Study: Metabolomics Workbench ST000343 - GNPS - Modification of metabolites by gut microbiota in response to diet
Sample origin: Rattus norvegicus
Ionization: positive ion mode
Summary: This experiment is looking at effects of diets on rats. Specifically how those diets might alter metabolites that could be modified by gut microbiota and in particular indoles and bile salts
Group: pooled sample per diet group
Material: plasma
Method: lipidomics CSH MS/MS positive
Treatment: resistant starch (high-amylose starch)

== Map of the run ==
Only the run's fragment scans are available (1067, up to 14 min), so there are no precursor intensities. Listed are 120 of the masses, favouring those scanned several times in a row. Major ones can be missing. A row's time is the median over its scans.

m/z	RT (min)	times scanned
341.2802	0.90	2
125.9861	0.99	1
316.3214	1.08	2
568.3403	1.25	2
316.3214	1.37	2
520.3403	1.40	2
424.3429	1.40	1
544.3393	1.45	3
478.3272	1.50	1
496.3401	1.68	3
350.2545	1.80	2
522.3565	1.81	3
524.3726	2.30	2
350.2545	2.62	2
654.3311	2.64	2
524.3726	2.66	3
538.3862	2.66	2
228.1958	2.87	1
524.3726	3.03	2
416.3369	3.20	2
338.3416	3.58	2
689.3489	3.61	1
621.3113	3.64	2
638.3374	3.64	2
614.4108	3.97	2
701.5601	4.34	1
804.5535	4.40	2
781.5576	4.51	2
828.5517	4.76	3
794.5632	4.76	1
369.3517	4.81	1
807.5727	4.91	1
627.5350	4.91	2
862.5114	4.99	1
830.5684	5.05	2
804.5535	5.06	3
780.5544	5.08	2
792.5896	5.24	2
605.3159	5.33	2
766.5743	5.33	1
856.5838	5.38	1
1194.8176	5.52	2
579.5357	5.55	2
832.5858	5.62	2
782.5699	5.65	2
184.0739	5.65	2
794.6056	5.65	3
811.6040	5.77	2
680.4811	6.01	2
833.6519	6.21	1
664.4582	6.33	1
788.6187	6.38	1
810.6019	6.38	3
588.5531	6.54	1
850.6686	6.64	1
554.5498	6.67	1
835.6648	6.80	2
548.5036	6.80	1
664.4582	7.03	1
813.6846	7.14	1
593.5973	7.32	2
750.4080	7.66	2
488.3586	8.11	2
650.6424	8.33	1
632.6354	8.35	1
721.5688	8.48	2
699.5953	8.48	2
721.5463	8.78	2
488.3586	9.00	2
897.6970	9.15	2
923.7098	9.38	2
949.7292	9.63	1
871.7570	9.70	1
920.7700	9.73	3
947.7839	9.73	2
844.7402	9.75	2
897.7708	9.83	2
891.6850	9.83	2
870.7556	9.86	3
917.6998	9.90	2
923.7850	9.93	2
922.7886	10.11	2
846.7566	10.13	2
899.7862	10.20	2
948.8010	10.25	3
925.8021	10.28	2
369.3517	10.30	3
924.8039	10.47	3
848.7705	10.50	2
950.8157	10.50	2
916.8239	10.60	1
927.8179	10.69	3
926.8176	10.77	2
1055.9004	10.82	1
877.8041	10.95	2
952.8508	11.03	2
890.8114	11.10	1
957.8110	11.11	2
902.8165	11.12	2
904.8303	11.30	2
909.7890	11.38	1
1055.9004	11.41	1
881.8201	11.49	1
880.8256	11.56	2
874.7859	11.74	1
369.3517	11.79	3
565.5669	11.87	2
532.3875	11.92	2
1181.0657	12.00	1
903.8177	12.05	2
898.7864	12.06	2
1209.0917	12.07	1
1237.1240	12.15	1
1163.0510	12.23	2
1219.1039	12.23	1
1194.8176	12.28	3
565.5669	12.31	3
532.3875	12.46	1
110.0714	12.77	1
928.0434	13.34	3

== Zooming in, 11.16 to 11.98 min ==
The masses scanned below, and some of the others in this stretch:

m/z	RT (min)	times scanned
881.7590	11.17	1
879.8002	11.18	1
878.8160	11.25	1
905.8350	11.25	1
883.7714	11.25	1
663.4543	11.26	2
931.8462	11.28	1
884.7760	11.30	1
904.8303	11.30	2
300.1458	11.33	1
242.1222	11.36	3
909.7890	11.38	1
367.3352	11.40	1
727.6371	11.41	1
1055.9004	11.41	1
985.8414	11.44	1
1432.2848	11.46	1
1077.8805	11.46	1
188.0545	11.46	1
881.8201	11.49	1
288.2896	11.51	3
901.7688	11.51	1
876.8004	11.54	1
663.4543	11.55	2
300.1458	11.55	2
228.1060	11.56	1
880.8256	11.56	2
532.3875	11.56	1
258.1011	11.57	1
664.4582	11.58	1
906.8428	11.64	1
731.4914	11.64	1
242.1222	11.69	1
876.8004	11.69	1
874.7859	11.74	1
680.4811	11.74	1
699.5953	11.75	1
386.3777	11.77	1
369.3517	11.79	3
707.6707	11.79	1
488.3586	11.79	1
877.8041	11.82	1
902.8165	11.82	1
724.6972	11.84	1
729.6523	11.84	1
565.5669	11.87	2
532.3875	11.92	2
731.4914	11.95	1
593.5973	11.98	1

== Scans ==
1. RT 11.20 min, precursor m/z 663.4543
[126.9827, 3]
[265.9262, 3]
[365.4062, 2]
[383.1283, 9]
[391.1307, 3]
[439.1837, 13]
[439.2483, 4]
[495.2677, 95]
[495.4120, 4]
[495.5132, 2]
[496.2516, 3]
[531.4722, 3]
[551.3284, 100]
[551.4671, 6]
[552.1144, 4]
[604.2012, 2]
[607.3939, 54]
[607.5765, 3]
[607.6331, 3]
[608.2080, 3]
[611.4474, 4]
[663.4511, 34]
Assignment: Ion formula C42H64O4P+; adduct and structure open. A better scan would help confirm this.

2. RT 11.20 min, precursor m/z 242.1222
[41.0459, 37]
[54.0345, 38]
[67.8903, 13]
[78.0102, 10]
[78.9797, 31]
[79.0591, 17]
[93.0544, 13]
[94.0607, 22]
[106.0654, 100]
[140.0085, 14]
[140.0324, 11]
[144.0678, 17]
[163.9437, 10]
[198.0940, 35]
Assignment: Low-mass fragments fit 106.0654 C7H8N+, 93.0544 C3H9O3+. No formula scored well. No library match.

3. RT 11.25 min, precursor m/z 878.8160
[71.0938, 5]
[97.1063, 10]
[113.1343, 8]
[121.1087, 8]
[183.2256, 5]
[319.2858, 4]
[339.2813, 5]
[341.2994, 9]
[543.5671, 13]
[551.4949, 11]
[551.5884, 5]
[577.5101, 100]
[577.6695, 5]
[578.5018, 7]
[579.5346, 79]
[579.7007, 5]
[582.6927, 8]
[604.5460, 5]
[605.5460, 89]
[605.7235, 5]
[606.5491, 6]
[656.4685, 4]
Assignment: Ion formula C55H108NO6+; adduct and structure open. A better scan would help confirm this.

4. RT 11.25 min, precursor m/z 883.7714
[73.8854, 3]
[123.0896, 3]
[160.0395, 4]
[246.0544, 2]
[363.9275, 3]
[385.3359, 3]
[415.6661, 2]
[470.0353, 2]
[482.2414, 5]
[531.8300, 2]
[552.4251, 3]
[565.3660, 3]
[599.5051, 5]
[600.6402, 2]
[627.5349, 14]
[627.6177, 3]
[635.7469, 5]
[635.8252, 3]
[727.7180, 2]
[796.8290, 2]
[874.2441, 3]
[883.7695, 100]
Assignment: Ion formula C55H104NaO6+; adduct and structure open. This ion alone may not settle the call.

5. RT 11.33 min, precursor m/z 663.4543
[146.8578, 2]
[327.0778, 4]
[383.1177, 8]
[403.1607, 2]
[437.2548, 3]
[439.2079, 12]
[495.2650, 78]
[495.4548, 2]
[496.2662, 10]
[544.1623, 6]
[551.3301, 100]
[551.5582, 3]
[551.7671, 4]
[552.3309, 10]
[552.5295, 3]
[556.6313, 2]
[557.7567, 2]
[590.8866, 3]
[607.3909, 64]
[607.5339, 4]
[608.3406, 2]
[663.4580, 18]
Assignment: Ion formula C42H64O4P+; adduct and structure open. A better scan would help confirm this. (p = 0.96).
Assigned peaks:
- m/z 327.0778 C18H16O4P+
- m/z 495.2650 C30H40O4P+ loss of C12H24
- m/z 607.3909 C38H56O4P+ loss of C4H8
- m/z 663.4580 precursor

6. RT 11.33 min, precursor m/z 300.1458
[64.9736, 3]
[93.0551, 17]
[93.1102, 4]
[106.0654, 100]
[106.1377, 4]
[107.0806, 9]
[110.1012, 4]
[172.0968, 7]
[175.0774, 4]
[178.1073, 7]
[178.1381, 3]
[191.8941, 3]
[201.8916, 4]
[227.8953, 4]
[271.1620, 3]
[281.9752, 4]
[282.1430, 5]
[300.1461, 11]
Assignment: Low-mass fragments fit 172.0968 C8H14NO3+, 107.0806 C3H11N2O2+, 106.0654 C7H8N+. No formula scored well. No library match.

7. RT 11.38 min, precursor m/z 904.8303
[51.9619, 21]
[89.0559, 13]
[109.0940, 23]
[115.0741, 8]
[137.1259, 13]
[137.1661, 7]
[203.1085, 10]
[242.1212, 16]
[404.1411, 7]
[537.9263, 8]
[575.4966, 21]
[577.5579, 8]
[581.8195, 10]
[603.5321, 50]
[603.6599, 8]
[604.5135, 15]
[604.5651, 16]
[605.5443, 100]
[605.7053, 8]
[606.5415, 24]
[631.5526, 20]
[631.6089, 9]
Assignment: Tentative composition C57H110NO6+.

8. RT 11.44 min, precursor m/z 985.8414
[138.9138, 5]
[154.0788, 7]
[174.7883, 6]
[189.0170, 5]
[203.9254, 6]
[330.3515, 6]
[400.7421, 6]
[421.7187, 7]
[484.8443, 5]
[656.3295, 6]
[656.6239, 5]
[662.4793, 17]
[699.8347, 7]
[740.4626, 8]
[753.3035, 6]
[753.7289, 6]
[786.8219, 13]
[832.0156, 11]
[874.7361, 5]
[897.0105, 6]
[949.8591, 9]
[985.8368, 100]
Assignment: Tentative composition C60H114NaO8+. This ion alone may not settle the call.

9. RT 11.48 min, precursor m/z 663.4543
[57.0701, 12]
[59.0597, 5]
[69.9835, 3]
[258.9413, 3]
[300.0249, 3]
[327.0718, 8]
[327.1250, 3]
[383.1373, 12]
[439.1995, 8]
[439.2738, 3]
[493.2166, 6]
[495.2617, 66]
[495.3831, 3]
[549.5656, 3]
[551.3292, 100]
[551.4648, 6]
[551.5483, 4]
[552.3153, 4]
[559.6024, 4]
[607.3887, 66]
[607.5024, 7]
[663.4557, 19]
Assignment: Ion formula C42H64O4P+; adduct and structure open. A better scan would help confirm this.

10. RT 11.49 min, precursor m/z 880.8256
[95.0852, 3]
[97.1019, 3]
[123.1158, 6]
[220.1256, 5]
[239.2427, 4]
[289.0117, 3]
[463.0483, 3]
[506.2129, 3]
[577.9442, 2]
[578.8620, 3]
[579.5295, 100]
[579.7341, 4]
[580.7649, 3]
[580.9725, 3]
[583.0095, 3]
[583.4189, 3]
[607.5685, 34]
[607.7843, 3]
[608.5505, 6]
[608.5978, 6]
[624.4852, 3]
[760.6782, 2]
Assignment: Tentative composition C55H108NO6+. What was isolated is the M+2 isotope of that ion.

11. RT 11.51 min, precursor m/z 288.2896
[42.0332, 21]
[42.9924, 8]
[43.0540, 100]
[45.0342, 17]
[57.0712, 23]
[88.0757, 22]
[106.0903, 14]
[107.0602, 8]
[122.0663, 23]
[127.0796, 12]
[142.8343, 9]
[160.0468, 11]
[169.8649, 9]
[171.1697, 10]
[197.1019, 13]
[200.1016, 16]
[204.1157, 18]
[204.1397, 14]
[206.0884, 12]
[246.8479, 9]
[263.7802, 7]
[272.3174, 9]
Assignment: Ion formula C17H38NO2+; adduct and structure open.

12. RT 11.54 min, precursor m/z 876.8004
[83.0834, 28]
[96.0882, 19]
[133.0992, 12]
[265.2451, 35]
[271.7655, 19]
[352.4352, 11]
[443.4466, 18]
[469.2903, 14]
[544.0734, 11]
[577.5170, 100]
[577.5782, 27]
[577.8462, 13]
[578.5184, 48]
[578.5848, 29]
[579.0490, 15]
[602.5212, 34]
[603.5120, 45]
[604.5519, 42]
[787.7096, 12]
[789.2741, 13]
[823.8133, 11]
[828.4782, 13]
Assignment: Tentative composition C55H106NO6+.

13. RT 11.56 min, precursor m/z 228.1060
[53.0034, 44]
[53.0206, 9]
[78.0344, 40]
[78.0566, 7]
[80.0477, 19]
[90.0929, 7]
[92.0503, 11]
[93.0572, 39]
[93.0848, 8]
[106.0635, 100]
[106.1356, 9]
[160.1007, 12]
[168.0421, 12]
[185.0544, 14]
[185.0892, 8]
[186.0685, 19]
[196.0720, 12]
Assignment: Ion formula C11H18NO2S+; adduct and structure open. A better scan would help confirm this. Much of the strong signal is not assigned to this ion.

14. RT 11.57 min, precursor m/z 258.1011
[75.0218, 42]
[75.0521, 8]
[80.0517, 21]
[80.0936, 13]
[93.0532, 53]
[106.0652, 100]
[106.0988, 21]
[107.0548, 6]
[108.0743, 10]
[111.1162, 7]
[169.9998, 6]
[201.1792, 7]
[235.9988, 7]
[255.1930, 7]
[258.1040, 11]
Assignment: Low-mass fragments fit 111.1162 C8H15+, 106.0652 C7H8N+. No formula scored well. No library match.

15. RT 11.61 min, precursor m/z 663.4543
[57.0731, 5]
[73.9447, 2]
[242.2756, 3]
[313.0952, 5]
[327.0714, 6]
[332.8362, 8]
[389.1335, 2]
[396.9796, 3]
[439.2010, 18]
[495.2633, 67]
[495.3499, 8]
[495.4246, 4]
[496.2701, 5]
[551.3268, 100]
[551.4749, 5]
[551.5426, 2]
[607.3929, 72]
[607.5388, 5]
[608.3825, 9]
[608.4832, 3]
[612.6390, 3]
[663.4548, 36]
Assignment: [M+H]+ of C42H63O4P, probably Tris(2,4-di-tert-butylphenyl)phosphate, CC(C)(C)c1ccc(OP(=O)(Oc2ccc(C(C)(C)C)cc2C(C)(C)C)Oc2ccc(C(C)(C)C)cc2C(C)(C)C)c(C(C)(C)C)c1. A better scan would help confirm this. (p = 0.74).
Possible structures for C42H63O4P [M+H]+ (probability):
- Tris(2,4-di-tert-butylphenyl)phosphate, CC(C)(C)c1ccc(OP(=O)(Oc2ccc(C(C)(C)C)cc2C(C)(C)C)Oc2ccc(C(C)(C)C)cc2C(C)(C)C)c(C(C)(C)C)c1, p=74%
- tris(3,5-ditert-butylphenyl) phosphate, CC(C)(C)c1cc(OP(=O)(Oc2cc(C(C)(C)C)cc(C(C)(C)C)c2)Oc2cc(C(C)(C)C)cc(C(C)(C)C)c2)cc(C(C)(C)C)c1, p=4%
- other, p=22%
Assigned peaks:
- m/z 439.2010 C26H32O4P+
- m/z 495.2633 C30H40O4P+ loss of C12H24
- m/z 551.3268 C34H48O4P+ loss of C8H16
- m/z 663.4548 precursor

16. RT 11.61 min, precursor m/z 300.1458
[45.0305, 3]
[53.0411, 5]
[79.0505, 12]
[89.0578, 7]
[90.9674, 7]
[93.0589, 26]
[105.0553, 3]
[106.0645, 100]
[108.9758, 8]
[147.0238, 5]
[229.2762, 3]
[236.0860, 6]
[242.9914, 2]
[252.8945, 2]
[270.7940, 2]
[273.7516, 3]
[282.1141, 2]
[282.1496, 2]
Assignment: Low-mass fragments fit 106.0645 C7H8N+. No formula scored well. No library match.

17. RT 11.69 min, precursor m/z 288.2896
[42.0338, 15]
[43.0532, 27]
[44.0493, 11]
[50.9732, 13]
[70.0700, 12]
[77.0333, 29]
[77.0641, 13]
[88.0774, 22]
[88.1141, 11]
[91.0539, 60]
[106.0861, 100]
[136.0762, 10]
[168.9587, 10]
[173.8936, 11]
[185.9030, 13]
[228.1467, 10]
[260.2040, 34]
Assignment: Ion formula C17H38NO2+; adduct and structure open.

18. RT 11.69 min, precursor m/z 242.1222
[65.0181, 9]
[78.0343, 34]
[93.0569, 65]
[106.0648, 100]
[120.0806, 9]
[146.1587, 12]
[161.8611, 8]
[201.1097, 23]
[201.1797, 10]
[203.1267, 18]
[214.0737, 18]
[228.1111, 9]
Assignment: Low-mass fragments fit 120.0806 C8H10N+, 106.0648 C7H8N+. No formula scored well. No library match.

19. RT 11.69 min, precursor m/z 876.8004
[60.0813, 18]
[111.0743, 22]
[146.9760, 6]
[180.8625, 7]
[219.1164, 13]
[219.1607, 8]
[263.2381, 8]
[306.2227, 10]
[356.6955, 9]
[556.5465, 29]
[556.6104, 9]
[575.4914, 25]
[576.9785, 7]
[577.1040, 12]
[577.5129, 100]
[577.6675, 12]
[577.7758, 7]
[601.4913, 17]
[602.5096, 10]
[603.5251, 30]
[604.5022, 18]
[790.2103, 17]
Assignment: Tentative composition C55H106NO6+. Much of the strong signal is not assigned to this ion.

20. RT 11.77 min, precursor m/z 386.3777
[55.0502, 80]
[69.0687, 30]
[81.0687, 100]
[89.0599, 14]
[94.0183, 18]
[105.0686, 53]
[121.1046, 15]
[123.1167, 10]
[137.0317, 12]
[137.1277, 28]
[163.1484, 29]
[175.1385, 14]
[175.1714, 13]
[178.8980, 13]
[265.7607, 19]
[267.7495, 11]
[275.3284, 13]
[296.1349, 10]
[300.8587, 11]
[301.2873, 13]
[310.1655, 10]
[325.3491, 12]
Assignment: Low-mass fragments fit 123.1167 C9H15+, 89.0599 C4H9O2+. No formula scored well. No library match.

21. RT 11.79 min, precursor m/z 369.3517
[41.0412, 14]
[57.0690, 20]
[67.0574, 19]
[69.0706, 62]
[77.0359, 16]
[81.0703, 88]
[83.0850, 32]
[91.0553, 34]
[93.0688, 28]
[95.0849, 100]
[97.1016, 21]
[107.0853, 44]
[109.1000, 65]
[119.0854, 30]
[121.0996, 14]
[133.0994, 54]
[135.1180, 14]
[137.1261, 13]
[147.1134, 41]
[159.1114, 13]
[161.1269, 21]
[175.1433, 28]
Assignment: Ion formula C27H45+; adduct and structure open. A better scan would help confirm this. (p = 0.96).
Assigned peaks:
- m/z 57.0690 C4H9+
- m/z 69.0706 C5H9+
- m/z 81.0703 C6H9+
- m/z 83.0850 C6H11+
- m/z 93.0688 C7H9+
- m/z 95.0849 C7H11+
- m/z 97.1016 C7H13+
- m/z 107.0853 C8H11+
- m/z 109.1000 C8H13+
- m/z 119.0854 C9H11+

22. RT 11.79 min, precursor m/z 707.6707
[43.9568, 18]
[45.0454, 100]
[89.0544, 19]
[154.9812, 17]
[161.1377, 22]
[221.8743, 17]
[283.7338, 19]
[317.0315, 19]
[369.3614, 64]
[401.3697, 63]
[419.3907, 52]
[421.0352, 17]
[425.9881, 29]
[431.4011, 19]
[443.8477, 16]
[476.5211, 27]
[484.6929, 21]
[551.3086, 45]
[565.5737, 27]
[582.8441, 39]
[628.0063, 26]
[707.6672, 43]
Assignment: Ion formula C49H87O2+; adduct and structure open. This ion alone may not settle the call. Much of the strong signal is not assigned to this ion.

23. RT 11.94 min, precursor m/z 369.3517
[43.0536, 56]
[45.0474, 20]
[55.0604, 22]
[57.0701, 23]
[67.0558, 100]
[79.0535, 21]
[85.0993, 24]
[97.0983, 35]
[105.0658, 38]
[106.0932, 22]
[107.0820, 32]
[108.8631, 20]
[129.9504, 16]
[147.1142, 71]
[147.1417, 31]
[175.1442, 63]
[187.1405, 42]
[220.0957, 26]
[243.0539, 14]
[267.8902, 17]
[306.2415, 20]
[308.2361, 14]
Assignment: Ion formula C27H45+; adduct and structure open. A better scan would help confirm this. Much of the strong signal is not assigned to this ion.

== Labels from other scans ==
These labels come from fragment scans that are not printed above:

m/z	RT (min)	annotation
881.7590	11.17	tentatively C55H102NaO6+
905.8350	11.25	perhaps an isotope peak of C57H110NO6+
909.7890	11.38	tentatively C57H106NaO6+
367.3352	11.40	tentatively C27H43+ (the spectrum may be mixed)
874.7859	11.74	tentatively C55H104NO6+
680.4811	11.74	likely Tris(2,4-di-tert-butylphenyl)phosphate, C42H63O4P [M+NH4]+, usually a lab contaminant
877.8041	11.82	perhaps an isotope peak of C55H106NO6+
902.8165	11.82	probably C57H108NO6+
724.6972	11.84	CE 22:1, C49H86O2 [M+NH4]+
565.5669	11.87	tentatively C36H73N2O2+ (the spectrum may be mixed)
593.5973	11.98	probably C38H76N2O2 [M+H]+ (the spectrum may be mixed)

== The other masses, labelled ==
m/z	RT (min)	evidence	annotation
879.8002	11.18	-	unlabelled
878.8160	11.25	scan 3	probably C55H108NO6+
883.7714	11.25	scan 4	probably C55H104NaO6+
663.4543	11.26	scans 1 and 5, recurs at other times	probably C42H64O4P+ (perhaps background, or a peak's tail)
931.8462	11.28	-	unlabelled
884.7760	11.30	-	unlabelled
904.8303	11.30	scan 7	tentatively C57H110NO6+
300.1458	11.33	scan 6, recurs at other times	unlabelled (perhaps background, or a peak's tail)
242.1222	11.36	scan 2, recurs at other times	unlabelled (perhaps background, or a peak's tail)
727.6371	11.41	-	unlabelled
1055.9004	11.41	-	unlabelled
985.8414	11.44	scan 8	tentatively C60H114NaO8+
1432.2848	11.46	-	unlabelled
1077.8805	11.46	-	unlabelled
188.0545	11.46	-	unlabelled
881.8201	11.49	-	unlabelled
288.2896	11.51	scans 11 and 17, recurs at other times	probably C17H38NO2+ (perhaps background, or a peak's tail)
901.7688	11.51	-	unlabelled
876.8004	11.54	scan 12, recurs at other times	tentatively C55H106NO6+ (perhaps background, or a peak's tail)
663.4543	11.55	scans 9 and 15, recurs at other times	likely Tris(2,4-di-tert-butylphenyl)phosphate, C42H63O4P [M+H]+, usually a lab contaminant (perhaps background, or a peak's tail)
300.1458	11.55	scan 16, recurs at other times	unlabelled (perhaps background, or a peak's tail)
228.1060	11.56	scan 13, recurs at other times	probably C11H18NO2S+ (the spectrum may be mixed) (perhaps background, or a peak's tail)
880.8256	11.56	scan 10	perhaps an isotope peak of C55H108NO6+
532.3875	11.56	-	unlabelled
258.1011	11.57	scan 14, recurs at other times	unlabelled (perhaps background, or a peak's tail)
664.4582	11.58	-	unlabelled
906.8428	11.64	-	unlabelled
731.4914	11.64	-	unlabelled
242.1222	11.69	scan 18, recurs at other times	unlabelled (perhaps background, or a peak's tail)
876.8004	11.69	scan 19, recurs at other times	tentatively C55H106NO6+ (the spectrum may be mixed) (perhaps background, or a peak's tail)
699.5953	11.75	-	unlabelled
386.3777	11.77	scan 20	unlabelled
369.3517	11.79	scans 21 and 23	probably C27H45+
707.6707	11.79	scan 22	probably C49H87O2+ (the spectrum may be mixed)
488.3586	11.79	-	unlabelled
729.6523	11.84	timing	probably [M+Na]+ of the molecule that gives 724.6972 (CE 22:1)
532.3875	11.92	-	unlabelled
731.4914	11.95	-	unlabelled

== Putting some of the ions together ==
- At 11.84 min, 2 masses probably come from one molecule, CE 22:1 (C49H86O2): 724.6972 [M+NH4]+ and 729.6523 [M+Na]+.